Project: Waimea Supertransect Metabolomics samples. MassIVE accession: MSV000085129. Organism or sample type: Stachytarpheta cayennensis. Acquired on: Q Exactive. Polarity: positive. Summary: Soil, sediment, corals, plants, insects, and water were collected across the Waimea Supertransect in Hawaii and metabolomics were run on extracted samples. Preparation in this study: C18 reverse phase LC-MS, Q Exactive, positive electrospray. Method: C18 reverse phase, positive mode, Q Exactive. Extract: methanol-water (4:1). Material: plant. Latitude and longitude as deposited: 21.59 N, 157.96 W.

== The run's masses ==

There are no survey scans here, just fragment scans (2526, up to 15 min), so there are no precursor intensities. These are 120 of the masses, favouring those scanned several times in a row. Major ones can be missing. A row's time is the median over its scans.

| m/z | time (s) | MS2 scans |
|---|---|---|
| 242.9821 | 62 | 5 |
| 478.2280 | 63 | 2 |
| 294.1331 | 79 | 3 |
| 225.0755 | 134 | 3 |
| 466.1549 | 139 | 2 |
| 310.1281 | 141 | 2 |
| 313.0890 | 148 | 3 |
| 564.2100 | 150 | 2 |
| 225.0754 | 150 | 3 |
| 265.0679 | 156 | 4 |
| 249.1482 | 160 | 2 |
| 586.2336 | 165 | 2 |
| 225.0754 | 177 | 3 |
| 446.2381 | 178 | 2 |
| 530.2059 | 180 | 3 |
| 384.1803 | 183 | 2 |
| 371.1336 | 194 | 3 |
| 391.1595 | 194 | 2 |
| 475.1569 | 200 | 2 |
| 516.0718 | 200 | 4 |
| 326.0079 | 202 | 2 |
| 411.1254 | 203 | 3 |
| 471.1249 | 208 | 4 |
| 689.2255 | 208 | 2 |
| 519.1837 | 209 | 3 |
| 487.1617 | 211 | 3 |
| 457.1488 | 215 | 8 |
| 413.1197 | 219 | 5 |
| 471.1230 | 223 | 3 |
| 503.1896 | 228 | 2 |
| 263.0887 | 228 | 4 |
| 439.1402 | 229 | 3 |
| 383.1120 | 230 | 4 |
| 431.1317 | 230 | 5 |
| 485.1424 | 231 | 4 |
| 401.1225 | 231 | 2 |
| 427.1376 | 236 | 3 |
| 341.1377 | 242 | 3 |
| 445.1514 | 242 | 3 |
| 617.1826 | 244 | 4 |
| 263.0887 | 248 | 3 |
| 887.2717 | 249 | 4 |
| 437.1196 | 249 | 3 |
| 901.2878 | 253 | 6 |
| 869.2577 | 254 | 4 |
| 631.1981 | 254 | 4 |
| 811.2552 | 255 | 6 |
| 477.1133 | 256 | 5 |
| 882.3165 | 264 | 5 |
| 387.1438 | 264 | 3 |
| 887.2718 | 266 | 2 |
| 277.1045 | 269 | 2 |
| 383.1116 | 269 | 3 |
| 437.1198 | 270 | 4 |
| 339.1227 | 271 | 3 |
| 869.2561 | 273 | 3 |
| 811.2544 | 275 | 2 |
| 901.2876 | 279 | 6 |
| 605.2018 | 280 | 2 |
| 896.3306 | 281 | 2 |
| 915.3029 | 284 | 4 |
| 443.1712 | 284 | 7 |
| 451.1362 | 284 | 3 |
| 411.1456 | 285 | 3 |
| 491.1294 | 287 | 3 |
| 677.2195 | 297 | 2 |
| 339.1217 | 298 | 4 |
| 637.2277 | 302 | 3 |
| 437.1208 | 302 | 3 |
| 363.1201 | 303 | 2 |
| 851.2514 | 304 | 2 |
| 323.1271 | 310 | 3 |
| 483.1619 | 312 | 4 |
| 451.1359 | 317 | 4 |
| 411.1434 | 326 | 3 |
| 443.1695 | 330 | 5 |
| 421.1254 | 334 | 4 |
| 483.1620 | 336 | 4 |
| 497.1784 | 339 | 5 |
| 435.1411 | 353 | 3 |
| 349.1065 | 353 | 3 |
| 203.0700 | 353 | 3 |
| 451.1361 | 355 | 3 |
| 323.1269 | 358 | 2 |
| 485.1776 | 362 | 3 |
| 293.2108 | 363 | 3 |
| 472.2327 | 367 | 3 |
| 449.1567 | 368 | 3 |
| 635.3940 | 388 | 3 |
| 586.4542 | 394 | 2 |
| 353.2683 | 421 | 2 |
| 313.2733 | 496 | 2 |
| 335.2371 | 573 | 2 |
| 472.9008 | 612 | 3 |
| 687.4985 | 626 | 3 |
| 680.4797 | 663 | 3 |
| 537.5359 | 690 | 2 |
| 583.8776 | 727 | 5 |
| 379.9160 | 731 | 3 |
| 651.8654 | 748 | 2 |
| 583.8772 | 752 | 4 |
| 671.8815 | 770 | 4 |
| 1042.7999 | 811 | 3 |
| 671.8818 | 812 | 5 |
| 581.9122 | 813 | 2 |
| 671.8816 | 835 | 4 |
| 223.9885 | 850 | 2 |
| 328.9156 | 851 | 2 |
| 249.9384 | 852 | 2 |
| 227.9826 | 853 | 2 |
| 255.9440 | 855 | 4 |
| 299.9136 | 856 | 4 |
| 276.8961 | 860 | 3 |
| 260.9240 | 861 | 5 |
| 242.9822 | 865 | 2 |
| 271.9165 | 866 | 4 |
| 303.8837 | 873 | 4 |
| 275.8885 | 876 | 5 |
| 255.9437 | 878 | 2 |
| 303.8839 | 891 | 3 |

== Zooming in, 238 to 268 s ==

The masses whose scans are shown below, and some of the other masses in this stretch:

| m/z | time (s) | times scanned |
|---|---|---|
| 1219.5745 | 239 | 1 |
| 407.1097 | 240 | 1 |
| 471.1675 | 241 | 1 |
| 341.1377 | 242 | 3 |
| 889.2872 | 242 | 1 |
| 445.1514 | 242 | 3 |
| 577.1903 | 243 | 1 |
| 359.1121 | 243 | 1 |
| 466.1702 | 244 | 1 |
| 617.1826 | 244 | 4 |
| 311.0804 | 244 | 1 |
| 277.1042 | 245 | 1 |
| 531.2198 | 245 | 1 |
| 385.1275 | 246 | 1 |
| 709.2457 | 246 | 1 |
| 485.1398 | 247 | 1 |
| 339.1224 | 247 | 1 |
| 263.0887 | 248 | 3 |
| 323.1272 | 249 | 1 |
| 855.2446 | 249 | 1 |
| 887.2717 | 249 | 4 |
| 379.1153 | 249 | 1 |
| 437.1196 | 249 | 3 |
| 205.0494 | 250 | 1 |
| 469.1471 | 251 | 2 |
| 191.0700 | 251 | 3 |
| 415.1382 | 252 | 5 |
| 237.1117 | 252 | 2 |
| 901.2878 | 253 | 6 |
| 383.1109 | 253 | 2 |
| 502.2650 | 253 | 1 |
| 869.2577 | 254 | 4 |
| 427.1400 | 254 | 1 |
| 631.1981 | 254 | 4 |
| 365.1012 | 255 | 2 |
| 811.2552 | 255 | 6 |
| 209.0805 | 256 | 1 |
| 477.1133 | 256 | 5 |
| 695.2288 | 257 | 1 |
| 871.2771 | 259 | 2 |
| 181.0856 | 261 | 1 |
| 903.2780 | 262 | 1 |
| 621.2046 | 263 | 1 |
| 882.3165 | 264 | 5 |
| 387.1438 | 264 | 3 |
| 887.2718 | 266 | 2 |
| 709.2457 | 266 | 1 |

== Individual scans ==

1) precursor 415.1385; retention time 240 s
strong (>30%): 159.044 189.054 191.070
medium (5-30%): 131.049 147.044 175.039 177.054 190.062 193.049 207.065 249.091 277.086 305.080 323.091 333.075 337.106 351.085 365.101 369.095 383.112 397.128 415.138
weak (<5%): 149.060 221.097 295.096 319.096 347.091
The ion is C22H23O8+.
Peak assignments:
m/z 415.138 C22H23O8+ (precursor)
m/z 397.128 C22H21O7+ (loss of H2O)
m/z 383.112 C21H19O7+ (loss of CH4O)
m/z 347.091 C21H15O5+
m/z 337.106 C20H17O5+ (loss of C2H6O3)
m/z 323.091 C19H15O5+ (loss of C3H8O3)
m/z 319.096 C20H15O4+
m/z 305.080 C19H13O4+
m/z 277.086 C18H13O3+
m/z 249.091 C17H13O2+
m/z 221.097 C16H13O+
m/z 207.065 C11H11O4+
m/z 193.049 C10H9O4+
m/z 191.070 C11H11O3+
m/z 190.062 C11H10O3+•
m/z 189.054 C11H9O3+
m/z 177.054 C10H9O3+
m/z 175.039 C10H7O3+
m/z 159.044 C10H7O2+
m/z 149.060 C9H9O2+
m/z 147.044 C9H7O2+
m/z 131.049 C9H7O+

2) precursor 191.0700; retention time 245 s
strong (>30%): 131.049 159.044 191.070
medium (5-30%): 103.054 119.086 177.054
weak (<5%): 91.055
The ion is C11H11O3+.
Peak assignments:
m/z 191.070 C11H11O3+ (precursor)
m/z 177.054 C10H9O3+ (loss of CH2)
m/z 159.044 C10H7O2+ (loss of CH4O)
m/z 131.049 C9H7O+ (loss of C2H4O2)
m/z 119.086 C9H11+ (loss of C2O3)
m/z 103.054 C8H7+ (loss of C3H4O3)
m/z 91.055 C7H7+

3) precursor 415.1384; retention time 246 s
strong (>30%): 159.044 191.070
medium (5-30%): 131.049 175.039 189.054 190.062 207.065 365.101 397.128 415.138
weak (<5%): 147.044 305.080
The ion is C22H23O8+.
Peak assignments:
m/z 415.138 C22H23O8+ (precursor)
m/z 397.128 C22H21O7+ (loss of H2O)
m/z 365.101 C21H17O6+
m/z 207.065 C11H11O4+
m/z 191.070 C11H11O3+
m/z 190.062 C11H10O3+•
m/z 189.054 C11H9O3+
m/z 175.039 C10H7O3+
m/z 159.044 C10H7O2+
m/z 147.044 C9H7O2+
m/z 131.049 C9H7O+

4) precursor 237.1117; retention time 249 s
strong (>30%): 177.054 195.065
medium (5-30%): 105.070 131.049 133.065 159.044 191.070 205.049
Ion C13H17O4+, likely [M+H]+ of C13H16O4; structure open.
Peak assignments:
m/z 195.065 C10H11O4+ (loss of C3H6)
m/z 191.070 C11H11O3+ (loss of C2H6O)
m/z 177.054 C10H9O3+ (loss of C3H8O)
m/z 159.044 C10H7O2+
m/z 133.065 C9H9O+
m/z 131.049 C9H7O+
m/z 105.070 C8H9+

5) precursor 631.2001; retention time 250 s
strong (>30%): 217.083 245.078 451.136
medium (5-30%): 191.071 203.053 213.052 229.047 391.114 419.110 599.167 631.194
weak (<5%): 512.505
Ion C29H36NaO14+, likely [M+Na]+ of C29H36O14; structure open.
Peak assignments:
m/z 631.194 C29H36NaO14+ (precursor)
m/z 451.136 C23H24NaO8+
m/z 419.110 C22H20NaO7+
m/z 245.078 C12H14NaO4+
m/z 229.047 C11H10NaO4+
m/z 217.083 C11H14NaO3+
m/z 213.052 C11H10NaO3+
m/z 203.053 C6H12NaO6+
m/z 191.071 C11H11O3+

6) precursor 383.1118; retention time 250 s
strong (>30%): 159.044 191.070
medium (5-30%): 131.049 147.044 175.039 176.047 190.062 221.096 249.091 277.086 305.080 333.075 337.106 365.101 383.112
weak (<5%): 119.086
The ion is C21H19O7+.
Peak assignments:
m/z 383.112 C21H19O7+ (precursor)
m/z 365.101 C21H17O6+ (loss of H2O)
m/z 333.075 C20H13O5+
m/z 305.080 C19H13O4+ (loss of C2H6O3)
m/z 277.086 C18H13O3+
m/z 249.091 C17H13O2+
m/z 221.096 C16H13O+
m/z 191.070 C11H11O3+
m/z 190.062 C11H10O3+•
m/z 176.047 C10H8O3+•
m/z 175.039 C10H7O3+
m/z 159.044 C10H7O2+
m/z 147.044 C9H7O2+
m/z 131.049 C9H7O+
m/z 119.086 C9H11+

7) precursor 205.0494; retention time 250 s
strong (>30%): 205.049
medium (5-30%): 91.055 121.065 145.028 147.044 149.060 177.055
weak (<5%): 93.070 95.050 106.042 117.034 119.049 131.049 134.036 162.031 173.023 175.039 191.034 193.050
The ion is C11H9O4+.
Peak assignments:
m/z 205.049 C11H9O4+ (precursor)
m/z 191.034 C10H7O4+ (loss of CH2)
m/z 177.055 C10H9O3+ (loss of CO)
m/z 175.039 C10H7O3+ (loss of CH2O)
m/z 149.060 C9H9O2+ (loss of C2O2)
m/z 147.044 C9H7O2+ (loss of C2H2O2)
m/z 145.028 C9H5O2+ (loss of C2H4O2)
m/z 131.049 C9H7O+ (loss of C2H2O3)
m/z 121.065 C8H9O+ (loss of C3O3)
m/z 119.049 C8H7O+ (loss of C3H2O3)
m/z 117.034 C8H5O+ (loss of C3H4O3)
m/z 91.055 C7H7+

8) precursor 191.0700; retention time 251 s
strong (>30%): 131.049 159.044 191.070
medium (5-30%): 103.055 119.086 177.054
The ion is C11H11O3+. May be an in-source fragment.
Peak assignments:
m/z 191.070 C11H11O3+ (precursor)
m/z 177.054 C10H9O3+ (loss of CH2)
m/z 159.044 C10H7O2+ (loss of CH4O)
m/z 131.049 C9H7O+ (loss of C2H4O2)
m/z 119.086 C9H11+ (loss of C2O3)
m/z 103.055 C8H7+ (loss of C3H4O3)

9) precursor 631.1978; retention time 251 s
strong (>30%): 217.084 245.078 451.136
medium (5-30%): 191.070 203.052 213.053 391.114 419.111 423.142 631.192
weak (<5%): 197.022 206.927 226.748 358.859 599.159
Ion C29H36NaO14+, likely [M+Na]+ of C29H36O14; structure open.
Peak assignments:
m/z 451.136 C23H24NaO8+
m/z 423.142 C22H24NaO7+
m/z 419.111 C22H20NaO7+
m/z 245.078 C12H14NaO4+
m/z 217.084 C11H14NaO3+
m/z 213.053 C11H10NaO3+
m/z 203.052 C6H12NaO6+
m/z 197.022 C10H6NaO3+
m/z 191.070 C11H11O3+

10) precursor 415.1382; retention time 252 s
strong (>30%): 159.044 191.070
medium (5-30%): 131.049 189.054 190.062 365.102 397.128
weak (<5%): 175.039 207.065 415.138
The ion is C22H23O8+.
Peak assignments:
m/z 415.138 C22H23O8+ (precursor)
m/z 397.128 C22H21O7+ (loss of H2O)
m/z 365.102 C21H17O6+
m/z 207.065 C11H11O4+
m/z 191.070 C11H11O3+
m/z 189.054 C11H9O3+
m/z 175.039 C10H7O3+
m/z 159.044 C10H7O2+
m/z 131.049 C9H7O+

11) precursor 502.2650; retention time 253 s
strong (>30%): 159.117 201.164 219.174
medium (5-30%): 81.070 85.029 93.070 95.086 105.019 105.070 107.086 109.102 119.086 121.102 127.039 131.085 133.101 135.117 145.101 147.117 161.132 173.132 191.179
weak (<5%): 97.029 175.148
Ion C24H40NO10+, likely [M+NH4]+ of C24H36O10; structure open. Class: Prenol lipids.
Peak assignments:
m/z 219.174 C15H23O+
m/z 201.164 C15H21+
m/z 191.179 C14H23+
m/z 175.148 C13H19+
m/z 173.132 C13H17+
m/z 161.132 C12H17+
m/z 159.117 C12H15+
m/z 147.117 C11H15+
m/z 145.101 C11H13+
m/z 135.117 C10H15+
m/z 133.101 C10H13+
m/z 131.085 C10H11+
m/z 127.039 C6H7O3+
m/z 121.102 C9H13+
m/z 119.086 C9H11+
m/z 109.102 C8H13+
m/z 107.086 C8H11+
m/z 105.070 C8H9+
m/z 105.019 C3H5O4+
m/z 97.029 C5H5O2+
m/z 95.086 C7H11+
m/z 93.070 C7H9+
m/z 85.029 C4H5O2+
m/z 81.070 C6H9+

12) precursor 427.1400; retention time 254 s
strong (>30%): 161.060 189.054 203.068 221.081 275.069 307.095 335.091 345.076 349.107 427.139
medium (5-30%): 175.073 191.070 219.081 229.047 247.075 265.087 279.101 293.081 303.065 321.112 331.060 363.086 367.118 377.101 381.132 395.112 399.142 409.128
Likely calcium adduct ion: CaC18H26N3O5Na+.

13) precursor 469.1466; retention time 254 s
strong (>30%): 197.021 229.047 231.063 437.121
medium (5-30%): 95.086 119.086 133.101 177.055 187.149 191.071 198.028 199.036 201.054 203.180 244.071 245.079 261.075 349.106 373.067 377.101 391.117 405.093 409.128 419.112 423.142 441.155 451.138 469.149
Tentative composition C23H26NaO9+. May be an in-source fragment.
Peak assignments:
m/z 469.149 C23H26NaO9+ (precursor)
m/z 451.138 C23H24NaO8+ (loss of H2O)
m/z 437.121 C22H22NaO8+ (loss of CH4O)
m/z 423.142 C22H24NaO7+ (loss of CH2O2)
m/z 409.128 C23H21O7+
m/z 391.117 C23H19O6+
m/z 377.101 C20H18NaO6+ (loss of C3H8O3)
m/z 245.079 C12H14NaO4+
m/z 231.063 C11H12NaO4+
m/z 229.047 C11H10NaO4+
m/z 203.180 C15H23+
m/z 199.036 C10H8NaO3+
m/z 197.021 C10H6NaO3+
m/z 191.071 C11H11O3+
m/z 187.149 C14H19+
m/z 177.055 C10H9O3+
m/z 133.101 C10H13+
m/z 119.086 C9H11+
m/z 95.086 C7H11+

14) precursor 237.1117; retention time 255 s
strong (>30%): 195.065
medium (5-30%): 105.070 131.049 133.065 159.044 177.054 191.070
Ion C13H17O4+, likely [M+H]+ of C13H16O4; structure open.
Peak assignments:
m/z 195.065 C10H11O4+ (loss of C3H6)
m/z 191.070 C11H11O3+ (loss of C2H6O)
m/z 177.054 C10H9O3+ (loss of C3H8O)
m/z 159.044 C10H7O2+
m/z 133.065 C9H9O+
m/z 131.049 C9H7O+
m/z 105.070 C8H9+

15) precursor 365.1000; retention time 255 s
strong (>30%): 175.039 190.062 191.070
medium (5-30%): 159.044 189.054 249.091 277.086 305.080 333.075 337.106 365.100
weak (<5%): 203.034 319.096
Losses from the precursor: CO to 337.106. Ranked ion formulas (unconfirmed): C13H21N2O8S+, score 0.29. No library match.

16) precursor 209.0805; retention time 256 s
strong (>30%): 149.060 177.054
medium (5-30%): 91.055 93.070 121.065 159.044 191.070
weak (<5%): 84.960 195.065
The ion is C11H13O4+.
Peak assignments:
m/z 195.065 C10H11O4+ (loss of CH2)
m/z 191.070 C11H11O3+ (loss of H2O)
m/z 177.054 C10H9O3+ (loss of CH4O)
m/z 159.044 C10H7O2+
m/z 149.060 C9H9O2+ (loss of C2H4O2)
m/z 121.065 C8H9O+ (loss of C3H4O3)
m/z 93.070 C7H9+
m/z 91.055 C7H7+

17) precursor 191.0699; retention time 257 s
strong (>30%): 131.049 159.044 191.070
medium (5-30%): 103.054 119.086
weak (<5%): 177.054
The ion is C11H11O3+.
Peak assignments:
m/z 191.070 C11H11O3+ (precursor)
m/z 177.054 C10H9O3+ (loss of CH2)
m/z 159.044 C10H7O2+ (loss of CH4O)
m/z 131.049 C9H7O+ (loss of C2H4O2)
m/z 119.086 C9H11+ (loss of C2O3)
m/z 103.054 C8H7+ (loss of C3H4O3)

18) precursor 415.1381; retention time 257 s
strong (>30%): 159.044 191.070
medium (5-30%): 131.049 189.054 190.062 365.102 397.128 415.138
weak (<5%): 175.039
The ion is C22H23O8+.
Peak assignments:
m/z 415.138 C22H23O8+ (precursor)
m/z 397.128 C22H21O7+ (loss of H2O)
m/z 365.102 C21H17O6+
m/z 191.070 C11H11O3+
m/z 189.054 C11H9O3+
m/z 175.039 C10H7O3+
m/z 159.044 C10H7O2+
m/z 131.049 C9H7O+

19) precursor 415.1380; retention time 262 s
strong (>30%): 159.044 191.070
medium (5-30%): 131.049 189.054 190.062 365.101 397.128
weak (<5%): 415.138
The ion is C22H23O8+.
Peak assignments:
m/z 415.138 C22H23O8+ (precursor)
m/z 397.128 C22H21O7+ (loss of H2O)
m/z 365.101 C21H17O6+
m/z 191.070 C11H11O3+
m/z 189.054 C11H9O3+
m/z 159.044 C10H7O2+
m/z 131.049 C9H7O+

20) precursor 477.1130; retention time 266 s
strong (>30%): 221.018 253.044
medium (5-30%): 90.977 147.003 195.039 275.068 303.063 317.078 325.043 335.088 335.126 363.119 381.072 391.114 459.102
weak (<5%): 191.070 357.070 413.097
Losses from the precursor: C3H2O3 to 391.114. Formula: undetermined. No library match.

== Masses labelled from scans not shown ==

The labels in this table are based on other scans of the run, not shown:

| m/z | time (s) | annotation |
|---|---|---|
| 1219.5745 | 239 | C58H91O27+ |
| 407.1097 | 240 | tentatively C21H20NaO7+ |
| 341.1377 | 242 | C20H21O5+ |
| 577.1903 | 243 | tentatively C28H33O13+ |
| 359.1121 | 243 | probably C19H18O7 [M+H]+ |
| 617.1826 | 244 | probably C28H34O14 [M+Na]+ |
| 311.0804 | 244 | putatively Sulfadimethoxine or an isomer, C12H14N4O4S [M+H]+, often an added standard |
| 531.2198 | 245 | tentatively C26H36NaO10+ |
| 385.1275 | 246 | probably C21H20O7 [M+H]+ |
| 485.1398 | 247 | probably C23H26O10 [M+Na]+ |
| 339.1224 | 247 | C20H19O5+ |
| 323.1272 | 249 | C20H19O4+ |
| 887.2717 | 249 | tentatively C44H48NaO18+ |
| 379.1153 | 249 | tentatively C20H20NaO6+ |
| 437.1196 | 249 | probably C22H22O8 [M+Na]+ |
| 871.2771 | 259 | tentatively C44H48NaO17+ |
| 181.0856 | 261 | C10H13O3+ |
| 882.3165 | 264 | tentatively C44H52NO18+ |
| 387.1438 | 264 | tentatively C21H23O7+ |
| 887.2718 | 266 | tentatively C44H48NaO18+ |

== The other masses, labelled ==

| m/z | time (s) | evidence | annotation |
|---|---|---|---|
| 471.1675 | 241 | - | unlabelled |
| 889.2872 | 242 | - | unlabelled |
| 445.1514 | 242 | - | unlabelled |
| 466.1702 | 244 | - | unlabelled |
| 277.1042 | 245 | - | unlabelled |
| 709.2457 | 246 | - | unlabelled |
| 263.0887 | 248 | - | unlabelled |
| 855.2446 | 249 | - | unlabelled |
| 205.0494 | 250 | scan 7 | C11H9O4+ |
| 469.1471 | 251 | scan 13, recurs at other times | tentatively C23H26NaO9+ (perhaps background, or a peak's tail) |
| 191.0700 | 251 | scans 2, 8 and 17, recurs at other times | C11H11O3+ (perhaps background, or a peak's tail) |
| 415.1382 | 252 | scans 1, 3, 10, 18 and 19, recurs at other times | C22H23O8+ (perhaps background, or a peak's tail) |
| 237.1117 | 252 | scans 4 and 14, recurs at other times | probably C13H16O4 [M+H]+ (perhaps background, or a peak's tail) |
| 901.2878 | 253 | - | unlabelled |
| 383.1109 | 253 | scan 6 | C21H19O7+ |
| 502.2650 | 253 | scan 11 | probably C24H36O10 [M+NH4]+ |
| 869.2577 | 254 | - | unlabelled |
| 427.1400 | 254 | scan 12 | probably a calcium adduct ion |
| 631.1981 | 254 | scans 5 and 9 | probably C29H36O14 [M+Na]+ |
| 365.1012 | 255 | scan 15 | unlabelled |
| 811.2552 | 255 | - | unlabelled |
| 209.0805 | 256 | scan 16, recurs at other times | C11H13O4+ (perhaps background, or a peak's tail) |
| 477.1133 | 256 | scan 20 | unlabelled |
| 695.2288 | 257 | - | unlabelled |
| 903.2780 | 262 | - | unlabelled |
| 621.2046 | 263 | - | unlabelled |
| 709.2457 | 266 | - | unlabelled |